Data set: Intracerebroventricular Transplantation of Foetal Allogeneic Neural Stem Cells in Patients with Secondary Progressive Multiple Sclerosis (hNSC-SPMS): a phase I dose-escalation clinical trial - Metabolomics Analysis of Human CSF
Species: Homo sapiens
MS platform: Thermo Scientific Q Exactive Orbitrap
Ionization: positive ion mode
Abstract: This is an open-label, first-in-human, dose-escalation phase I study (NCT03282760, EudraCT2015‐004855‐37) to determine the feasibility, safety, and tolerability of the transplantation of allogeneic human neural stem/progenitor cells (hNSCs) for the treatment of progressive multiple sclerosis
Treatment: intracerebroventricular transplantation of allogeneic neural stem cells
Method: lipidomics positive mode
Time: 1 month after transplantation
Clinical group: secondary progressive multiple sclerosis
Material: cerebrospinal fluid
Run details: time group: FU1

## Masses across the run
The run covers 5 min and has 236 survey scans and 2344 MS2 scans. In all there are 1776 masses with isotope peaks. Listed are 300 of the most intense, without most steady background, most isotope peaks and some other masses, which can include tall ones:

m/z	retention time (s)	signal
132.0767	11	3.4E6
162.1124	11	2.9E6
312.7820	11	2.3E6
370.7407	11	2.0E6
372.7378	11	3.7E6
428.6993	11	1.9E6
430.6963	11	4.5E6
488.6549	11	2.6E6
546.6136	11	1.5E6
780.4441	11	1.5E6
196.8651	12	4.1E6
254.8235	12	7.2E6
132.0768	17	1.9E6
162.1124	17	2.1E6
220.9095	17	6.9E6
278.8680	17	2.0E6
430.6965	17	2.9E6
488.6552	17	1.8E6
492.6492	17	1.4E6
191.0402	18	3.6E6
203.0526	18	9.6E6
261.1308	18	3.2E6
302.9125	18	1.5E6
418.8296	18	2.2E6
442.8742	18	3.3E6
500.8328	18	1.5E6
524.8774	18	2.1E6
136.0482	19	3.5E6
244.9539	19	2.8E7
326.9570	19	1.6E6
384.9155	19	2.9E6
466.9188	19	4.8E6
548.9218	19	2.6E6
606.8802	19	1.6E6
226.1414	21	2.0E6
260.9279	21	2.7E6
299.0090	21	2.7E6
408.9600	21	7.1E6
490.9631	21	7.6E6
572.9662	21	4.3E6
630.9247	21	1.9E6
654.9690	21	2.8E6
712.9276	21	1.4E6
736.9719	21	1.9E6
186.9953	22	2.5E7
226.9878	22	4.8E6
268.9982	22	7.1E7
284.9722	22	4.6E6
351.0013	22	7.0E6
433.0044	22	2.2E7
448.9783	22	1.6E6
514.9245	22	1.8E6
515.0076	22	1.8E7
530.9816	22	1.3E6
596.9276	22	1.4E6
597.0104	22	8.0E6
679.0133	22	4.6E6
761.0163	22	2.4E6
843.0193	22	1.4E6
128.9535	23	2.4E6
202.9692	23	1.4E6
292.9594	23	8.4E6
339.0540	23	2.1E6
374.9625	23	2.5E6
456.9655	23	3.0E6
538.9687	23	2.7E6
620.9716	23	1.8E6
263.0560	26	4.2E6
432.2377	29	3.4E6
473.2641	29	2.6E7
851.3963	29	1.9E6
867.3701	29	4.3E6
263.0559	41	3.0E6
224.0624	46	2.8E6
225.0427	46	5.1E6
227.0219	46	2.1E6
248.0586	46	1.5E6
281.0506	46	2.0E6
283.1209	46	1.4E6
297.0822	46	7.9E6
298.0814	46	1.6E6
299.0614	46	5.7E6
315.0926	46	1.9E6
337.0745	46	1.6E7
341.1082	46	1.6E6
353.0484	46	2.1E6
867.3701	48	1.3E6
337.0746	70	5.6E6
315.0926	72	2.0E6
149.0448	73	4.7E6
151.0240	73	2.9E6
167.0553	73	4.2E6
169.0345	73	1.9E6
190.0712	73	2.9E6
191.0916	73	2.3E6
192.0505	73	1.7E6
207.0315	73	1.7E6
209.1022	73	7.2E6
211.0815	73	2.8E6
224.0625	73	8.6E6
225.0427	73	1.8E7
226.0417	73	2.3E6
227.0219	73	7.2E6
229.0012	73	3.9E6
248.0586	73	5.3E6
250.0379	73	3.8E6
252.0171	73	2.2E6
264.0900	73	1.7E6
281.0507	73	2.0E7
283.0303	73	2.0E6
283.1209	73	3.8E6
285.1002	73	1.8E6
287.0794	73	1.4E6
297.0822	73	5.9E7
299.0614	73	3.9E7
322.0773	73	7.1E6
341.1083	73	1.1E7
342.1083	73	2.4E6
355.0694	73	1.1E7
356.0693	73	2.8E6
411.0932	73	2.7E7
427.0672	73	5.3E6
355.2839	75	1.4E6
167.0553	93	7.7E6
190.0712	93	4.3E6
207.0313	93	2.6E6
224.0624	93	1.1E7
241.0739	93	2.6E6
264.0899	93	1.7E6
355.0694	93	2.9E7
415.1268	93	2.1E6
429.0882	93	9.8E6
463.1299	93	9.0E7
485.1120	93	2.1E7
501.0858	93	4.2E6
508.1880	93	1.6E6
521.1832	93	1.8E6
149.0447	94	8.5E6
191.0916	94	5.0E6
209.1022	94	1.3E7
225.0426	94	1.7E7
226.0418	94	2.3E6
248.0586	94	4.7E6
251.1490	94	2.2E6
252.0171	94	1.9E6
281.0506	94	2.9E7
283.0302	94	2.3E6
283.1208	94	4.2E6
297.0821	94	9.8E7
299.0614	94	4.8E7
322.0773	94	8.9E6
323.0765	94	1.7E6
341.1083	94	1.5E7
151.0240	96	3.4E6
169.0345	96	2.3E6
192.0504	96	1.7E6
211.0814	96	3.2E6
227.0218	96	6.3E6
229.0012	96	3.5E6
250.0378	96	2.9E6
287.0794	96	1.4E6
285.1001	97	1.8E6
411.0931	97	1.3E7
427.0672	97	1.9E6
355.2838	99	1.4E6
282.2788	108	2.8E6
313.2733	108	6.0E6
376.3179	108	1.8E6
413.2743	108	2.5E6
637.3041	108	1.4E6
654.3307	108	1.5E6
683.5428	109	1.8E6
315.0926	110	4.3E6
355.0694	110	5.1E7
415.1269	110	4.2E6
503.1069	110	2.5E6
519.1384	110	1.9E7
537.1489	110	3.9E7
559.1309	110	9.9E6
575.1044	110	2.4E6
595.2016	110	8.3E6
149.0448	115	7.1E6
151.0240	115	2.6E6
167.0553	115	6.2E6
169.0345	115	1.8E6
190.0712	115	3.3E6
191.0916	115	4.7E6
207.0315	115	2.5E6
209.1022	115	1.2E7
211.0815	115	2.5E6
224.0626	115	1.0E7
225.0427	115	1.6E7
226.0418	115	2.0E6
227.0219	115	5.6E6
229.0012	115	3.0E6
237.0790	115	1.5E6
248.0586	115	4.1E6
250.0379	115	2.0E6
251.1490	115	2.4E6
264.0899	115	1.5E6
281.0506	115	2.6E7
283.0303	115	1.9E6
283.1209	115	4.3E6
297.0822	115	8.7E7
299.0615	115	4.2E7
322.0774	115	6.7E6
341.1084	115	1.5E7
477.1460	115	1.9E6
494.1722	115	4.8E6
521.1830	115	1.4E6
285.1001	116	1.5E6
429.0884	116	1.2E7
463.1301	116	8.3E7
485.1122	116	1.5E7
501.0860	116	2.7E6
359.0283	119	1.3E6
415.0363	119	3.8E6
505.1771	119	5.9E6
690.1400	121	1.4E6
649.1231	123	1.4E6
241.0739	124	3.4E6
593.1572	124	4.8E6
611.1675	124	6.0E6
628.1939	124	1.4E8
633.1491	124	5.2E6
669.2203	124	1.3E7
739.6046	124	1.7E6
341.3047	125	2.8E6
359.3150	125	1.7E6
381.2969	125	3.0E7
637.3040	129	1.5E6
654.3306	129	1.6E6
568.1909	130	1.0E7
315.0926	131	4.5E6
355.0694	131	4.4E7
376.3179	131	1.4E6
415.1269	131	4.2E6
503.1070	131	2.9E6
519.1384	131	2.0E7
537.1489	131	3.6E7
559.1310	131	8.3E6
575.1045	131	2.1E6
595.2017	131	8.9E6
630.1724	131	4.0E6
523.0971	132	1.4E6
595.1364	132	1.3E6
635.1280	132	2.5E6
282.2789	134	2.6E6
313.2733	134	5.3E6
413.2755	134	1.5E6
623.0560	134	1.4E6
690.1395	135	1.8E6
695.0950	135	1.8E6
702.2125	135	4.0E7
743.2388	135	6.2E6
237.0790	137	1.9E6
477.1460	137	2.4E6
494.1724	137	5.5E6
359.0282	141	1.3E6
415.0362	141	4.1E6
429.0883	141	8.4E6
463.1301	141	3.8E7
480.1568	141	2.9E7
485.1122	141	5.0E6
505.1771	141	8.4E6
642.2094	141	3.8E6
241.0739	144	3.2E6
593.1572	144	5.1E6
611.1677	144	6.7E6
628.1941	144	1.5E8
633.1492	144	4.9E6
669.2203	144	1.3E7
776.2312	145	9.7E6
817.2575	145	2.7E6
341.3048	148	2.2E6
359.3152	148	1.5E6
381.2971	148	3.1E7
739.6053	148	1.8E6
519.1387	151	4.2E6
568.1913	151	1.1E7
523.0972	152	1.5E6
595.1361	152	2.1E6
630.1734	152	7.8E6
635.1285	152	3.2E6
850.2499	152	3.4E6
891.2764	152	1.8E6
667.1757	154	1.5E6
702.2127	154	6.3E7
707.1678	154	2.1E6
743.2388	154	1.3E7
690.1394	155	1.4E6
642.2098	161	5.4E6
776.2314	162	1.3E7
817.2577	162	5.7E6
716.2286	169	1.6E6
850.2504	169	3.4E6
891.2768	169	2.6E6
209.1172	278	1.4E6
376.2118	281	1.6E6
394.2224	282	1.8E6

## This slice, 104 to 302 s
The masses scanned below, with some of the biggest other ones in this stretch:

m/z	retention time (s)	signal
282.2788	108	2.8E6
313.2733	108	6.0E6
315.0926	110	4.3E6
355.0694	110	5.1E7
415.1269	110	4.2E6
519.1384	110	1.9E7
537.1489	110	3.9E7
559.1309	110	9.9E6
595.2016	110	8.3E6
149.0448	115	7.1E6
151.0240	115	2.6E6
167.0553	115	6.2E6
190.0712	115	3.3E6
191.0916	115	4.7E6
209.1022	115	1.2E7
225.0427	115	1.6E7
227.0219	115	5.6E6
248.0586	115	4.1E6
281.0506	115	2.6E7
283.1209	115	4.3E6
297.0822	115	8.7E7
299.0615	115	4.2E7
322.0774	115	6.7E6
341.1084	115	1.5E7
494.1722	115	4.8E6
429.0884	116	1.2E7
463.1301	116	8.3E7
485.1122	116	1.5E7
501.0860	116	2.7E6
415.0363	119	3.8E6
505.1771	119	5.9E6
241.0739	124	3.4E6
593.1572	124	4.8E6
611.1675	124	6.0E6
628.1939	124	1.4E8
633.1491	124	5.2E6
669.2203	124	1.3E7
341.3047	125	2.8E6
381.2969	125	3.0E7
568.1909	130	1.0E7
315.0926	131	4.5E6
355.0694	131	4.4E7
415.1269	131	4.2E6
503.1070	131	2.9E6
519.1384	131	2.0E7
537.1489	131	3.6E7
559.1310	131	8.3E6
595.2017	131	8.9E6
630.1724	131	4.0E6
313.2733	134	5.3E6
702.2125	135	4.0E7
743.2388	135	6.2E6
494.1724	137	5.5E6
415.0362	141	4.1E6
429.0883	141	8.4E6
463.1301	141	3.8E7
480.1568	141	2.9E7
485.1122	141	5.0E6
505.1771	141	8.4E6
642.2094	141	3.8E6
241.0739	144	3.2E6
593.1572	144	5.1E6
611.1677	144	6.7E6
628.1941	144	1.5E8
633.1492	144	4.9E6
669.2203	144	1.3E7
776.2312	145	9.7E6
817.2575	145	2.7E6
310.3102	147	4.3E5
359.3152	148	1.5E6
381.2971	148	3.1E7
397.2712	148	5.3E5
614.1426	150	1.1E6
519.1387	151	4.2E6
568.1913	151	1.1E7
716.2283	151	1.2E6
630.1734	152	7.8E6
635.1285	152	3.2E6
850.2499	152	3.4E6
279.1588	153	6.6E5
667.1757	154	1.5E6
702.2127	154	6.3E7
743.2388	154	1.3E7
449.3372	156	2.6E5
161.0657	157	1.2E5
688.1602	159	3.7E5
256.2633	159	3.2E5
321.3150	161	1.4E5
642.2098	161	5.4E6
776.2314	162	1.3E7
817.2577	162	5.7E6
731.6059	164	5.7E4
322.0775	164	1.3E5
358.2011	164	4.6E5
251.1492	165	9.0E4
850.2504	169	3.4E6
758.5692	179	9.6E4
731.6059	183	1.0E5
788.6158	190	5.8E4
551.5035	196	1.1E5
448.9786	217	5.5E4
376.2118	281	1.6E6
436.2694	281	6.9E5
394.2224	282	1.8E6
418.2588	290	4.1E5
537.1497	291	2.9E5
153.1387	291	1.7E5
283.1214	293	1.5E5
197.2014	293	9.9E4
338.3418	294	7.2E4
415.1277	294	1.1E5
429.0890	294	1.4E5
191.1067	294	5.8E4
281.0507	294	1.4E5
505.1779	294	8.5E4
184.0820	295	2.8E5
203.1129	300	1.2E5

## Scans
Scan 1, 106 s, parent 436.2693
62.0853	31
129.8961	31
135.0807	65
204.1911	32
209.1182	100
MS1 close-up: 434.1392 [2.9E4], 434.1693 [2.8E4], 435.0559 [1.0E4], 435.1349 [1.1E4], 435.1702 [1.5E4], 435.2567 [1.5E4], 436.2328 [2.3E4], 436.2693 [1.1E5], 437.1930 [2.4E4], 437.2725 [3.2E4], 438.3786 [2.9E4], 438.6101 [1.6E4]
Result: Ion formula probably C24H38NO6+. (p = 0.59).
Peaks:
  209.1182 C12H17O3+
  135.0807 C9H11O+

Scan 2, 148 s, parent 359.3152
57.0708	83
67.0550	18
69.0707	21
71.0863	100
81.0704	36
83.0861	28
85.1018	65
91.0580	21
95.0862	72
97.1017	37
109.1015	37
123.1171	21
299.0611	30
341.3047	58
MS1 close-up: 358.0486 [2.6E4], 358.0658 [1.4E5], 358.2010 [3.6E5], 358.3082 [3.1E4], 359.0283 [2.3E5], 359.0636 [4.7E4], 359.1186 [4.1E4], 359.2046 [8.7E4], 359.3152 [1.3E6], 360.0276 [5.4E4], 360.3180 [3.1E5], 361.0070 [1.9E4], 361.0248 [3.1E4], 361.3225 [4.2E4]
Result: MG 18:0, C21H42O4, [M+H]+ (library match). Compound class: monoacylglycerol.
Peaks:
  341.3047 C21H41O3+
  123.1171 C9H15+
  109.1015 C8H13+
  97.1017 C7H13+
  95.0862 C7H11+
  85.1018 C6H13+
  83.0861 C6H11+
  81.0704 C6H9+
  71.0863 C5H11+
  69.0707 C5H9+
  67.0550 C5H7+
  57.0708 C4H9+

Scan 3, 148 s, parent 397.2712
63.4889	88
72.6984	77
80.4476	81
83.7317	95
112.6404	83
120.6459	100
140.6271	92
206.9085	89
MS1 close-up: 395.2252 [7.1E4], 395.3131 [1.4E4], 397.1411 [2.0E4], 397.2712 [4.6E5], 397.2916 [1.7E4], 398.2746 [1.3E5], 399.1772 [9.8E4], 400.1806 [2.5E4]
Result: Appears at about the same time as scan 2, and the two masses fit one molecule, C21H42O4, as [M+H]+ there and [M+K]+ here. So this ion is probably C21H42KO4+.

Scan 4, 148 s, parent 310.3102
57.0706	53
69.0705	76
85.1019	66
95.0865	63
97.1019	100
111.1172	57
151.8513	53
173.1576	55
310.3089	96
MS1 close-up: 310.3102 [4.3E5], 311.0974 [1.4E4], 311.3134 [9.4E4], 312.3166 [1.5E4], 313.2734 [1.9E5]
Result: Ion formula C20H40NO+; adduct and structure open. (p = 0.92).
Peaks:
  310.3089 C20H40NO+ precursor
  111.1172 C8H15+
  97.1019 C7H13+
  95.0865 C7H11+
  85.1019 C6H13+
  69.0705 C5H9+
  57.0706 C4H9+

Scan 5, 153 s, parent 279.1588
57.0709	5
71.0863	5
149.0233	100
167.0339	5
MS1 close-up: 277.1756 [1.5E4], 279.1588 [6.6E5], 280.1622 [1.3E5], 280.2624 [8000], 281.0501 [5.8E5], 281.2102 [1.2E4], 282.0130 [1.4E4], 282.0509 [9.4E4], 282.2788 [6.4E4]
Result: Tentatively MEHP, CCCCC(CC)COC(=O)c1ccccc1C(=O)O or a related isomer (C16H22O4, [M+H]+). (p = 0.66). Class: Benzene and substituted derivatives.
Peaks:
  167.0339 C8H7O4+
  149.0233 C8H5O3+
  71.0863 C5H11+
  57.0709 C4H9+
Candidates for C16H22O4 [M+H]+, with the chance of each:
  MEHP, CCCCC(CC)COC(=O)c1ccccc1C(=O)O 42%
  Octyl hydrogen phthalate, CCCCCCCCOC(=O)c1ccccc1C(=O)O 4%
  something else 54%

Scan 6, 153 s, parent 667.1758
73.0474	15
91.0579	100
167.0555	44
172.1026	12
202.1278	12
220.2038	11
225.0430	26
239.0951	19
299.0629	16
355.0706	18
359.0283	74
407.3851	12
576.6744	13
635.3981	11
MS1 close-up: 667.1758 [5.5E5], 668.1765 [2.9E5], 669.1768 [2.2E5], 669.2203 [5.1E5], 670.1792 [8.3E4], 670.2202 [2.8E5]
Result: Reads as siloxane background ion. (p = 0.95)

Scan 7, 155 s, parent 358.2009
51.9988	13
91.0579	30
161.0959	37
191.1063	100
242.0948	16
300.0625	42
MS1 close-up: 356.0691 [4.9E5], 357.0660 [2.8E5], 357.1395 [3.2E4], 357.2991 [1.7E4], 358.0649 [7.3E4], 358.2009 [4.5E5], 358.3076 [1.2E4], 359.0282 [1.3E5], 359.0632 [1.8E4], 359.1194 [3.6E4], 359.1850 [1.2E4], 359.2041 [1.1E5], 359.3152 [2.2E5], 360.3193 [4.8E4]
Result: Tentatively Bisphenol A diglycidyl ether, CC(C)(c1ccc(OCC2CO2)cc1)c1ccc(OCC2CO2)cc1 (C21H24O4, [M+NH4]+). (p = 0.69). Class: Benzene and substituted derivatives.
Peaks:
  242.0948 C15H14O3+•
  191.1063 C12H15O2+
  161.0959 C11H13O+
Candidates for C21H24O4 [M+NH4]+, with the chance of each:
  Bisphenol A diglycidyl ether, CC(C)(c1ccc(OCC2CO2)cc1)c1ccc(OCC2CO2)cc1 69%
  something else 31%

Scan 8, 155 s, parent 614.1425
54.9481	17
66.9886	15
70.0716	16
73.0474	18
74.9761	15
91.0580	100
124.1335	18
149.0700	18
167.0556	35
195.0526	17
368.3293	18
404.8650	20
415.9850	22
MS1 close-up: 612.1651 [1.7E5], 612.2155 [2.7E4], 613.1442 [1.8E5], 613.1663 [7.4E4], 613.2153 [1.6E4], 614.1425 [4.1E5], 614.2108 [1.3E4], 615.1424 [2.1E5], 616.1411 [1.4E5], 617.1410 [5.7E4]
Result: Reads as siloxane background ion. A better scan would help confirm this. (p = 0.93)

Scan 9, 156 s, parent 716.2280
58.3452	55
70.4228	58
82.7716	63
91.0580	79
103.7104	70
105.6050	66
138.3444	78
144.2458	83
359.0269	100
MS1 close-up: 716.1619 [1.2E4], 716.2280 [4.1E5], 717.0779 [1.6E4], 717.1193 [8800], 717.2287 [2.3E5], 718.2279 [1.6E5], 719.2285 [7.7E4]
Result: Reads as siloxane background ion. A better scan would help confirm this. (p = 0.93)

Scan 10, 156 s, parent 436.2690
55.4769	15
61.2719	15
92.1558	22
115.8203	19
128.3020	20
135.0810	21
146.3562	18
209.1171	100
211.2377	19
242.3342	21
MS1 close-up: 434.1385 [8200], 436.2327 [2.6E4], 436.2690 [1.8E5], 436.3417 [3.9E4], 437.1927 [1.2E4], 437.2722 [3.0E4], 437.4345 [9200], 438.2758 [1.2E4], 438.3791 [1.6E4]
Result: Ion formula C24H38NO6+; adduct and structure open. A better scan would help confirm this. Much of the strong signal is not assigned to this ion.

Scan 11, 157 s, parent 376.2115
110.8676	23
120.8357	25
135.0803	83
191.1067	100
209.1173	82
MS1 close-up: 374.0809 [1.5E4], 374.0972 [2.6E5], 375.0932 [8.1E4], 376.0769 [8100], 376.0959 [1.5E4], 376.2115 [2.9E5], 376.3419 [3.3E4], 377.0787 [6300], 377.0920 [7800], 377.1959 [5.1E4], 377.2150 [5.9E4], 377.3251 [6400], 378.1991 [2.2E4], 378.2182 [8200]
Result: Likely Bisphenol A (2,3-dihydroxypropyl) glycidyl ether, CC(C)(c1ccc(OCC(O)CO)cc1)c1ccc(OCC2CO2)cc1 (C21H26O5, [M+NH4]+). (p = 0.83). Class: Benzene and substituted derivatives.
Peaks:
  209.1173 C12H17O3+ from *C(C)(C)c1ccc(OCC(O)CO)cc1
  191.1067 C12H15O2+ from *C(C)(C)c1ccc(OCC2CO2)cc1
  135.0803 C9H11O+
Candidates for C21H26O5 [M+NH4]+, with the chance of each:
  Bisphenol A (2,3-dihydroxypropyl) glycidyl ether, CC(C)(c1ccc(OCC(O)CO)cc1)c1ccc(OCC2CO2)cc1 83%
  COC(O)COc1ccc(C(C)(C)c2ccc(OCC3CO3)cc2)cc1 10%
  something else 7%

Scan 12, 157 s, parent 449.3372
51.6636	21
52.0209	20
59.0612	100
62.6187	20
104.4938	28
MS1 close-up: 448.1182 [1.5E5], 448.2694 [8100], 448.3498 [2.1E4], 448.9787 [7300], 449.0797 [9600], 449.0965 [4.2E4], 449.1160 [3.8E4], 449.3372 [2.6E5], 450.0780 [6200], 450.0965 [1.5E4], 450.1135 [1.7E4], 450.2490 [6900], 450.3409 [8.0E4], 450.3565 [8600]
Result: Ion formula probably C26H45N2O4+. A better scan would help confirm this. (p = 0.74).
Peaks:
  59.0612 C2H7N2+

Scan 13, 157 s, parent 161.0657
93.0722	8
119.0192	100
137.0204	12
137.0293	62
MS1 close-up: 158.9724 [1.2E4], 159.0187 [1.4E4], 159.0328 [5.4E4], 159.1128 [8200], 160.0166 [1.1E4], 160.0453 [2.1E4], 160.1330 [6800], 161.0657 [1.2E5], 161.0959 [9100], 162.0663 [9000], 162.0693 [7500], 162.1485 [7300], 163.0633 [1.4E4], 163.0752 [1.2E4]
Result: Reads as magnesium adduct ion (MgC5H13O4+). (p = 0.78)

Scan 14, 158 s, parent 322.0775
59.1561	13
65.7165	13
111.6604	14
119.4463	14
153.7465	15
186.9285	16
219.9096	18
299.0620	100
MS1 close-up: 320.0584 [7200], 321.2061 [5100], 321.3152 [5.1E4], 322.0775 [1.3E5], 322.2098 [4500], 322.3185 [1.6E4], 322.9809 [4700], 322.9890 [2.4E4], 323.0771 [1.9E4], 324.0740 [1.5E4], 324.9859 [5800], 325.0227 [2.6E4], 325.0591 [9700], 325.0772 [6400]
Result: Reads as siloxane background ion. A better scan would help confirm this. (p = 0.93)

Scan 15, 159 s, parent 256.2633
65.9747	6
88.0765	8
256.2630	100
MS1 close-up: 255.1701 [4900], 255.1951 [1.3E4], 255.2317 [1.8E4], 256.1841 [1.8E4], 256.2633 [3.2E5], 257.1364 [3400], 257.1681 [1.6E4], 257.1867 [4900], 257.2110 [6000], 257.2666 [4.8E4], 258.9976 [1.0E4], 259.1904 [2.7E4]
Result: Ion formula C16H34NO+; adduct and structure open. A better scan would help confirm this. (p = 0.95).
Peaks:
  256.2630 C16H34NO+ precursor
  88.0765 C4H10NO+
Candidates for C16H33NO [M+H]+, with the chance of each:
  Palmitamide, CCCCCCCCCCCCCCCC(N)=O 14%
  4-Dodecylmorpholine, CCCCCCCCCCCCN1CCOCC1 3%
  something else 83%

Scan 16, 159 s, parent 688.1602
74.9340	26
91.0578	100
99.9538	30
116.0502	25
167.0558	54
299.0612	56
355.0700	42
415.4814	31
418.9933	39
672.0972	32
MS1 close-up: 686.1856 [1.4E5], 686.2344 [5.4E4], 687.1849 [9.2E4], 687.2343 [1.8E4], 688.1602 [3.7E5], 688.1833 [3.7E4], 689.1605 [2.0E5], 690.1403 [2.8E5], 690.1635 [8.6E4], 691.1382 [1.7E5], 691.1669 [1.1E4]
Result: Reads as siloxane background ion. A better scan would help confirm this. (p = 0.93)

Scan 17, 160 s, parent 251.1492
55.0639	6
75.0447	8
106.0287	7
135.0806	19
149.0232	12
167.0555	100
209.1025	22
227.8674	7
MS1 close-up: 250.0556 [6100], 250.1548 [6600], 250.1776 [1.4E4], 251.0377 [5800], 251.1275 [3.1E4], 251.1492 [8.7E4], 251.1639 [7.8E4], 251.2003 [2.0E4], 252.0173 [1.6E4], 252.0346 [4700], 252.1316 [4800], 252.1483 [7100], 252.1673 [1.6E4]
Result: Not annotated. The spectrum may be mixed.

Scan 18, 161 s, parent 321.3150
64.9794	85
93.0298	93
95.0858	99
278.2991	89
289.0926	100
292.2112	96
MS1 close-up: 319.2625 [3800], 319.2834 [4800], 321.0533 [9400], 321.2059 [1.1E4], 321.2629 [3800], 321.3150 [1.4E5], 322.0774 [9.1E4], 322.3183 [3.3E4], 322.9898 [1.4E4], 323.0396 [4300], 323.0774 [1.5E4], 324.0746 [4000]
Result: Ion formula probably C22H41O+. A better scan would help confirm this. Much of the strong signal is not assigned to this ion.

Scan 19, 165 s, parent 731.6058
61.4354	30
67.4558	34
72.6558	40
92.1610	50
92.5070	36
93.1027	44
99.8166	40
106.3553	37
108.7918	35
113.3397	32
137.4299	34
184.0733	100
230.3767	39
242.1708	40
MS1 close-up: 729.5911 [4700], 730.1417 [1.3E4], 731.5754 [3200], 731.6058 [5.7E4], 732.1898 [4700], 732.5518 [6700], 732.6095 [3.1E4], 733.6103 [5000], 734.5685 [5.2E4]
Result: Ion formula C41H84N2O6P+; adduct and structure open. Much of the strong signal is not assigned to this ion.

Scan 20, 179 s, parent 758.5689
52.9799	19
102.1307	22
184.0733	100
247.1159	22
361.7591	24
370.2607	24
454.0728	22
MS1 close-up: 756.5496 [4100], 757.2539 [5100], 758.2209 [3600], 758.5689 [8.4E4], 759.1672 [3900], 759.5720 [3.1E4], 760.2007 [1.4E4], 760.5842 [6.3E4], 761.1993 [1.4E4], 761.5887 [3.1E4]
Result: phosphatidylcholine; PC 34:2; C42H80NO8P; [M+H]+.
Peaks:
  370.2607 C20H36NO5+
  184.0733 C5H15NO4P+

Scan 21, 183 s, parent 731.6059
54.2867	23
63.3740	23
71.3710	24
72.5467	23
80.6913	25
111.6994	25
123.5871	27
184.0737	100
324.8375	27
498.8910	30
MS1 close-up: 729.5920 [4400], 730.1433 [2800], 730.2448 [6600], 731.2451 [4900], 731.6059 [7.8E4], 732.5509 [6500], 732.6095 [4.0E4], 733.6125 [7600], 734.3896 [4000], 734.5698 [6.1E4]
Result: Ion formula C41H84N2O6P+; adduct and structure open. Much of the strong signal is not assigned to this ion.

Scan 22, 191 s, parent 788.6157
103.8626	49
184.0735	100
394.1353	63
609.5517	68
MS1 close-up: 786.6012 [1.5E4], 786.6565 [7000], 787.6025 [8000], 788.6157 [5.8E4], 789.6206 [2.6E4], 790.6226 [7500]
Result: Ion C44H87NO8P+, likely [M+H]+ of C44H86NO8P; structure open. (p = 0.82). Class: Glycerophospholipids.
Peaks:
  184.0735 C5H15NO4P+

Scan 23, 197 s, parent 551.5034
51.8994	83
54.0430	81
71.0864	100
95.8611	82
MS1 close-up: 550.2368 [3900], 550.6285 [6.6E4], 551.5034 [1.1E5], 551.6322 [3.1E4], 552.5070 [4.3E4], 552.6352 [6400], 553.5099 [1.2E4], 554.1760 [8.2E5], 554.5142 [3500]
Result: Ion formula probably C35H67O4+. Much of the strong signal is not assigned to this ion.

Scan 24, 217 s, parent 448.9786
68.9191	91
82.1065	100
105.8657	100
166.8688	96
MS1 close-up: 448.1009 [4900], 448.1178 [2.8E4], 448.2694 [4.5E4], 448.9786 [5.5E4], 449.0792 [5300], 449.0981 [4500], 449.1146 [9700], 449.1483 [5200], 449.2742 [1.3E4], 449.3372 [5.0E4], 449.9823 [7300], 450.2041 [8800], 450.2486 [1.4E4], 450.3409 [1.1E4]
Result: Reads as inorganic or metal-containing ion. (p = 0.65) The spectrum may be mixed.

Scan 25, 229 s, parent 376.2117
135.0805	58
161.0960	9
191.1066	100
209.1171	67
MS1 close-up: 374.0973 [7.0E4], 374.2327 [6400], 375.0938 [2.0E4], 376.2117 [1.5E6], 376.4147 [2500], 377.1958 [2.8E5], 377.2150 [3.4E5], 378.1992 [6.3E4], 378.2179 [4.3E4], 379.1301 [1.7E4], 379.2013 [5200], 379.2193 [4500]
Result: Likely Bisphenol A (2,3-dihydroxypropyl) glycidyl ether, CC(C)(c1ccc(OCC(O)CO)cc1)c1ccc(OCC2CO2)cc1 (C21H26O5, [M+NH4]+). (p = 0.88). Class: Benzene and substituted derivatives.
Peaks:
  209.1171 C12H17O3+ from *C(C)(C)c1ccc(OCC(O)CO)cc1
  191.1066 C12H15O2+ from *C(C)(C)c1ccc(OCC2CO2)cc1
  161.0960 C11H13O+
  135.0805 C9H11O+
Candidates for C21H26O5 [M+NH4]+, with the chance of each:
  Bisphenol A (2,3-dihydroxypropyl) glycidyl ether, CC(C)(c1ccc(OCC(O)CO)cc1)c1ccc(OCC2CO2)cc1 88%
  something else 12%

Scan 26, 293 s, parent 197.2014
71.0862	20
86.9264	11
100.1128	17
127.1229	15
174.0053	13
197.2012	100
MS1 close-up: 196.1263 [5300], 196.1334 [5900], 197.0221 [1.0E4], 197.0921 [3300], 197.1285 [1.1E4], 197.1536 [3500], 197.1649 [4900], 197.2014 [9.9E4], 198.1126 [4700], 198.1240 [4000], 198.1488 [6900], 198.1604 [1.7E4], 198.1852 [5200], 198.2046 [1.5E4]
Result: Ion C12H25N2+, likely [M+H]+ of C12H24N2; structure open. (p = 0.72).
Peaks:
  197.2012 C12H25N2+ precursor
  127.1229 C7H15N2+
  100.1128 C6H14N+
  71.0862 C5H11+

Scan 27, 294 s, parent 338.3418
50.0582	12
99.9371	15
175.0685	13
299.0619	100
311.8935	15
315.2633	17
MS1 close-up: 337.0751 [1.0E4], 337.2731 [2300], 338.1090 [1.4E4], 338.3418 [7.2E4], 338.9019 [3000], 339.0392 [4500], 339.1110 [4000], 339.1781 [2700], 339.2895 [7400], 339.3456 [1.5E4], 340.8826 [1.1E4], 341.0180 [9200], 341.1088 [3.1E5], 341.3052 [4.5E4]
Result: Ion formula C22H44NO+; adduct and structure open. A better scan would help confirm this. Much of the strong signal is not assigned to this ion.

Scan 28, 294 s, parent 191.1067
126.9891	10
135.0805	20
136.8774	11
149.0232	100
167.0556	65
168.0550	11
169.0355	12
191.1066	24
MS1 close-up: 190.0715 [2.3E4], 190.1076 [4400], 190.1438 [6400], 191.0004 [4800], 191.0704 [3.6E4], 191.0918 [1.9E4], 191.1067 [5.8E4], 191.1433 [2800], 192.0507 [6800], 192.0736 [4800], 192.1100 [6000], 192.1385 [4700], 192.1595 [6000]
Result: Reads as siloxane background ion. A better scan would help confirm this. (p = 0.93) The spectrum may be mixed.

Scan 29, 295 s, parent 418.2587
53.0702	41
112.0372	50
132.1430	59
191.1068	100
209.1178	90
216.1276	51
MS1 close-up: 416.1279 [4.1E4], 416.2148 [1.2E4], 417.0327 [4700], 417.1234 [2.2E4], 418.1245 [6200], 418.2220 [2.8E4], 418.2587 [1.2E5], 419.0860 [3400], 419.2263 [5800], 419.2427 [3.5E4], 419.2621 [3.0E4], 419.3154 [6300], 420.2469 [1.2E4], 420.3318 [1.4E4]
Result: Ion formula probably C24H36NO5+.

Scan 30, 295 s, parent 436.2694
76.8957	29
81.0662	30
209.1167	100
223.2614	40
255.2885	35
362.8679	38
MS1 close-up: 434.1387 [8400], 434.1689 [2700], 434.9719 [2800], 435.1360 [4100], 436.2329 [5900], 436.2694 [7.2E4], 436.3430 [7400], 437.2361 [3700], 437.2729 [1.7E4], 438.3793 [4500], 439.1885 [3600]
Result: Ion formula probably C24H38NO6+. A better scan would help confirm this. Much of the strong signal is not assigned to this ion.

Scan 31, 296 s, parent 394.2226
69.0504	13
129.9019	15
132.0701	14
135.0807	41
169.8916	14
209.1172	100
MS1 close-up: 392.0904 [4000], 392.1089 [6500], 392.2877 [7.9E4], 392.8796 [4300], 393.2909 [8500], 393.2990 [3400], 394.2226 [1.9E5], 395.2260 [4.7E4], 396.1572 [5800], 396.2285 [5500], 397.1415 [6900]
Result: Likely Bisphenol A bis(2,3-dihydroxypropyl) ether, CC(C)(c1ccc(OCC(O)CO)cc1)c1ccc(OCC(O)CO)cc1 (C21H28O6, [M+NH4]+). (p = 0.85). Class: Benzene and substituted derivatives.
Peaks:
  209.1172 C12H17O3+ from *C(C)(C)c1ccc(OCC(O)CO)cc1
  135.0807 C9H11O+
Candidates for C21H28O6 [M+NH4]+, with the chance of each:
  Bisphenol A bis(2,3-dihydroxypropyl) ether, CC(C)(c1ccc(OCC(O)CO)cc1)c1ccc(OCC(O)CO)cc1 85%
  something else 15%

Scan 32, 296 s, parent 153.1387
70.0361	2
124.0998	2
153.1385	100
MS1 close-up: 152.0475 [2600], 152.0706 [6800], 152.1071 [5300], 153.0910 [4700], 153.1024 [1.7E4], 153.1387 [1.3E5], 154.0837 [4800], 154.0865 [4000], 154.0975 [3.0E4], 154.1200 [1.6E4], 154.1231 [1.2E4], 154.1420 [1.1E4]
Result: Ion formula C9H17N2+; adduct and structure open. A better scan would help confirm this. (p = 0.97)

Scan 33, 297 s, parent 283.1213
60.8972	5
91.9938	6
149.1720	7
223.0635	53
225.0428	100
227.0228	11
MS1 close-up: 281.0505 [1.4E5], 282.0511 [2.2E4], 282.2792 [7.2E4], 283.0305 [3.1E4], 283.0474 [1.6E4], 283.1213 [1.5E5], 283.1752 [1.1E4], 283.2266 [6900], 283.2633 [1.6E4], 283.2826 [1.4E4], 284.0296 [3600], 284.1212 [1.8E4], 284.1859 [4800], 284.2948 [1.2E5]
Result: Reads as siloxane background ion. (p = 0.95)

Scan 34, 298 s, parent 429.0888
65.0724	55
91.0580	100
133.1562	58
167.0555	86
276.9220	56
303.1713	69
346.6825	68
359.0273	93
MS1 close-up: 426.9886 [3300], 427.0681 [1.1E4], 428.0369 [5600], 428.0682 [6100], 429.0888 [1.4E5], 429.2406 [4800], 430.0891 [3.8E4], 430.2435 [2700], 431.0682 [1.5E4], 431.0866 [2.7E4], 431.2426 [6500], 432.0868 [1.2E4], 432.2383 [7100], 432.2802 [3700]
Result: Reads as siloxane background ion. A better scan would help confirm this. (p = 0.93)

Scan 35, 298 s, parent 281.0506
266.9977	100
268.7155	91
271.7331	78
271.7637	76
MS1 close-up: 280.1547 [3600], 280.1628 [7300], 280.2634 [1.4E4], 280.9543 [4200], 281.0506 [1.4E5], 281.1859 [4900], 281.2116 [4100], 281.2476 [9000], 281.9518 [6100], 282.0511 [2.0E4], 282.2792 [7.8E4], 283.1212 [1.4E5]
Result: Reads as inorganic or metal-containing ion. (p = 0.65)

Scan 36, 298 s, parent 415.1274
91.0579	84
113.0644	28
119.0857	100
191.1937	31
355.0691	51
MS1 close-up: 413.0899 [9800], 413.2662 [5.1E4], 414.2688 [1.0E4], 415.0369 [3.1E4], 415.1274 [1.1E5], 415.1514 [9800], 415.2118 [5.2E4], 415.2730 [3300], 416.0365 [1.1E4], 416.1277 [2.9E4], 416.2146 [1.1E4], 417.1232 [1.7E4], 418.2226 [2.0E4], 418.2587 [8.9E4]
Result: Ion formula probably C22H20N2NaO5+. (p = 0.60).
Peaks:
  355.0691 C19H12N2NaO4+
  119.0857 C9H11+

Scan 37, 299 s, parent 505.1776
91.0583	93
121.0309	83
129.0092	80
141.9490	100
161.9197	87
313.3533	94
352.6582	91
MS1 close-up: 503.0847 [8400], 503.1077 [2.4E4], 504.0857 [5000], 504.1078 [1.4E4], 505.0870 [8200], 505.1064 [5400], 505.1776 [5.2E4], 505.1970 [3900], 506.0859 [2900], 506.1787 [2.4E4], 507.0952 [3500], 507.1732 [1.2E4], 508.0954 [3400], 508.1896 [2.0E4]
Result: Reads as siloxane background ion. A better scan would help confirm this. (p = 0.93)

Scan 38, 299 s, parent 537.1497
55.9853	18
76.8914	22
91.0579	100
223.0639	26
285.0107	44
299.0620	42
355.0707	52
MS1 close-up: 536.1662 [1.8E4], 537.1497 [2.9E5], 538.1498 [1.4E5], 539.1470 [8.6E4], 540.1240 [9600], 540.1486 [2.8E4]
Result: Reads as siloxane background ion. (p = 0.95)

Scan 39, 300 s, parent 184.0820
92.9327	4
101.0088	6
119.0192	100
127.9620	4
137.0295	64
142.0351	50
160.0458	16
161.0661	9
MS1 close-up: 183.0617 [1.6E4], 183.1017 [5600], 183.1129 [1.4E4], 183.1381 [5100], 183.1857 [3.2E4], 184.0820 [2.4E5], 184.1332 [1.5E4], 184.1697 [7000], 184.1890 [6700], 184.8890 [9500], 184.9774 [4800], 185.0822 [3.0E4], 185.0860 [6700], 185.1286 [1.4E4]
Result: Reads as magnesium adduct ion (MgC7H14NO3+). (p = 0.67)

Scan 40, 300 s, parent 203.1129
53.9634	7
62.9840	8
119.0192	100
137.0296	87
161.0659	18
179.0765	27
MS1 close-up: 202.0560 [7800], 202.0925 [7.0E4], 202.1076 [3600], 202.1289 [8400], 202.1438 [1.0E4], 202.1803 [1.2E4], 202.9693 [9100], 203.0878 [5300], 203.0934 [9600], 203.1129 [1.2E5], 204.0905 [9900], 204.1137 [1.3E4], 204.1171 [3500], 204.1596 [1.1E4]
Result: Reads as magnesium adduct ion (MgC8H19O4+). (p = 0.80)

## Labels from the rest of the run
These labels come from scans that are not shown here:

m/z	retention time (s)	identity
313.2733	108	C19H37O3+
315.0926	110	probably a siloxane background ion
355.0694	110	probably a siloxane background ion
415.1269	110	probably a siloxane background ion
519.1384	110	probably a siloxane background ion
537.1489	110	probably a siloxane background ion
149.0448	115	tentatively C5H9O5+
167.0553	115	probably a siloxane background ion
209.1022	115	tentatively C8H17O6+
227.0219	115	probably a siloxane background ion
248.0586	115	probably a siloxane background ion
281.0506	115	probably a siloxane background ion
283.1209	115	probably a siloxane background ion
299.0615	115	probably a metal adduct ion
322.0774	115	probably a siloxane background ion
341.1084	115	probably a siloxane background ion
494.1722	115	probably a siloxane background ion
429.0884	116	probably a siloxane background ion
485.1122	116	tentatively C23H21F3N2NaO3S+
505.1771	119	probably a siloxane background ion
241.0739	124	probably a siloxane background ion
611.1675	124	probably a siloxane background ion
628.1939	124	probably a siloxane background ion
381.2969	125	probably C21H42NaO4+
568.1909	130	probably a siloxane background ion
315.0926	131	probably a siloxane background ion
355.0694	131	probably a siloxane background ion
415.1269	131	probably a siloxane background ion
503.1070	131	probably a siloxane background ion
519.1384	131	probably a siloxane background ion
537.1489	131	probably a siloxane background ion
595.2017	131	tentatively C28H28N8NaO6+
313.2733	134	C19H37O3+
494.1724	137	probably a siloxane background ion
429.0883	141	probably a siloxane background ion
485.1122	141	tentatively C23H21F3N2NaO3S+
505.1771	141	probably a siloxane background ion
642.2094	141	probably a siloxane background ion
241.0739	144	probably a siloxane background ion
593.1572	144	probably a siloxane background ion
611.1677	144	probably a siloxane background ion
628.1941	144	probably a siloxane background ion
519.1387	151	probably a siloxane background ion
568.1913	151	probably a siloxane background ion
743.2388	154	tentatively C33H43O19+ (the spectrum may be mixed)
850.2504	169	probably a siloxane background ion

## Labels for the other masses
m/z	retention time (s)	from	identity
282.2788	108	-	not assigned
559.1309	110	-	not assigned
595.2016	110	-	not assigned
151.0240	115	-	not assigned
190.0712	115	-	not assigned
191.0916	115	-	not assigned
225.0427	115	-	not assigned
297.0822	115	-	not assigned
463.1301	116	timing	probably [M+H]+ of the molecule that gives 485.1122 (tentatively C23H21F3N2O3S)
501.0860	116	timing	probably [M+K]+ of the molecule that gives 485.1122 (tentatively C23H21F3N2O3S)
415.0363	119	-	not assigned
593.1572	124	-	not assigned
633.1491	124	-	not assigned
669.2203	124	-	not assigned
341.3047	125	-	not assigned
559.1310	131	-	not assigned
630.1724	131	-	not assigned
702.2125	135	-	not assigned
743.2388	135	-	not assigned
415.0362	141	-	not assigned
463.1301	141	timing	probably [M+H]+ of the molecule that gives 485.1122 (tentatively C23H21F3N2O3S)
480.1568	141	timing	probably [M+NH4]+ of the molecule that gives 485.1122 (tentatively C23H21F3N2O3S)
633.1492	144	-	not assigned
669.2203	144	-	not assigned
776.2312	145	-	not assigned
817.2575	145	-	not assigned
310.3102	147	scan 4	C20H40NO+
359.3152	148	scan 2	putatively MG 18:0, C21H42O4 [M+H]+
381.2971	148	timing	probably [M+Na]+ of the molecule that gives 359.3152 (putatively MG 18:0)
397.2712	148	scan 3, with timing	probably [M+K]+ of the molecule that gives 359.3152 (putatively MG 18:0)
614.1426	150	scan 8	probably a siloxane background ion
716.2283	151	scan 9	probably a siloxane background ion
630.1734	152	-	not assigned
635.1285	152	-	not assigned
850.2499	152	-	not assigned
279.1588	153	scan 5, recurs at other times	tentatively MEHP or an isomer, C16H22O4 [M+H]+, usually a lab contaminant (perhaps background, or a peak's tail)
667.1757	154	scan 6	probably a siloxane background ion
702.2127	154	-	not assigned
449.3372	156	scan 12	tentatively C26H45N2O4+
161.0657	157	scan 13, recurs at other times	probably a magnesium adduct ion (perhaps background, or a peak's tail)
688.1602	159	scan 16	probably a siloxane background ion
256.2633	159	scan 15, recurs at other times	probably C16H34NO+ (perhaps background, or a peak's tail)
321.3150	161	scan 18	tentatively C22H41O+ (the spectrum may be mixed)
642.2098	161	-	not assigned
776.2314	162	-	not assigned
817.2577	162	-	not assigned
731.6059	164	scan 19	probably C41H84N2O6P+ (the spectrum may be mixed)
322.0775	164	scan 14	probably a siloxane background ion
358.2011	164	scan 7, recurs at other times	tentatively Bisphenol A diglycidyl ether, C21H24O4 [M+NH4]+, usually a lab contaminant (perhaps background, or a peak's tail)
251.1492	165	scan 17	not assigned
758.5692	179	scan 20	PC 34:2, C42H80NO8P [M+H]+
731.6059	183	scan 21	probably C41H84N2O6P+ (the spectrum may be mixed)
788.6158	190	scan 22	probably C44H86NO8P [M+H]+
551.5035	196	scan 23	tentatively C35H67O4+ (the spectrum may be mixed)
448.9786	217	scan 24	probably an inorganic or metal-containing ion
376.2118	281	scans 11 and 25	likely Bisphenol A (2,3-dihydroxypropyl) glycidyl ether, C21H26O5 [M+NH4]+, usually a lab contaminant
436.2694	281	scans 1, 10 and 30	tentatively C24H38NO6+
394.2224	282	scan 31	likely Bisphenol A bis(2,3-dihydroxypropyl) ether, C21H28O6 [M+NH4]+, usually a lab contaminant
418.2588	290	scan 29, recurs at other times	tentatively C24H36NO5+ (perhaps background, or a peak's tail)
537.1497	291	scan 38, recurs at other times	probably a siloxane background ion (perhaps background, or a peak's tail)
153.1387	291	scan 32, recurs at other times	probably C9H17N2+ (perhaps background, or a peak's tail)
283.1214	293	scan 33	probably a siloxane background ion
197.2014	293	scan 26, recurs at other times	probably C12H24N2 [M+H]+ (perhaps background, or a peak's tail)
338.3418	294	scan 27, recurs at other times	probably C22H44NO+ (the spectrum may be mixed) (perhaps background, or a peak's tail)
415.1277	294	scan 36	tentatively C22H20N2NaO5+
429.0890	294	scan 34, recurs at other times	probably a siloxane background ion (perhaps background, or a peak's tail)
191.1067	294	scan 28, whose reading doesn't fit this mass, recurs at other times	not assigned (perhaps background, or a peak's tail)
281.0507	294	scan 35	probably an inorganic or metal-containing ion
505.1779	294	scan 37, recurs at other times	probably a siloxane background ion (perhaps background, or a peak's tail)
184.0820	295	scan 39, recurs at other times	probably a magnesium adduct ion (perhaps background, or a peak's tail)
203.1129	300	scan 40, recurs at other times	probably a magnesium adduct ion (perhaps background, or a peak's tail)

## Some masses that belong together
- At 116 s, 3 masses probably come from one molecule, C23H21F3N2O3S: 485.1122 [M+Na]+, 463.1301 [M+H]+ and 501.0860 [M+K]+.
- At 141 s, 3 masses probably come from one molecule, C23H21F3N2O3S: 485.1122 [M+Na]+, 463.1301 [M+H]+ and 480.1568 [M+NH4]+.
- At 148 s, 3 masses probably come from one molecule, putatively MG 18:0 (C21H42O4): 359.3152 [M+H]+, 381.2971 [M+Na]+ and 397.2712 [M+K]+.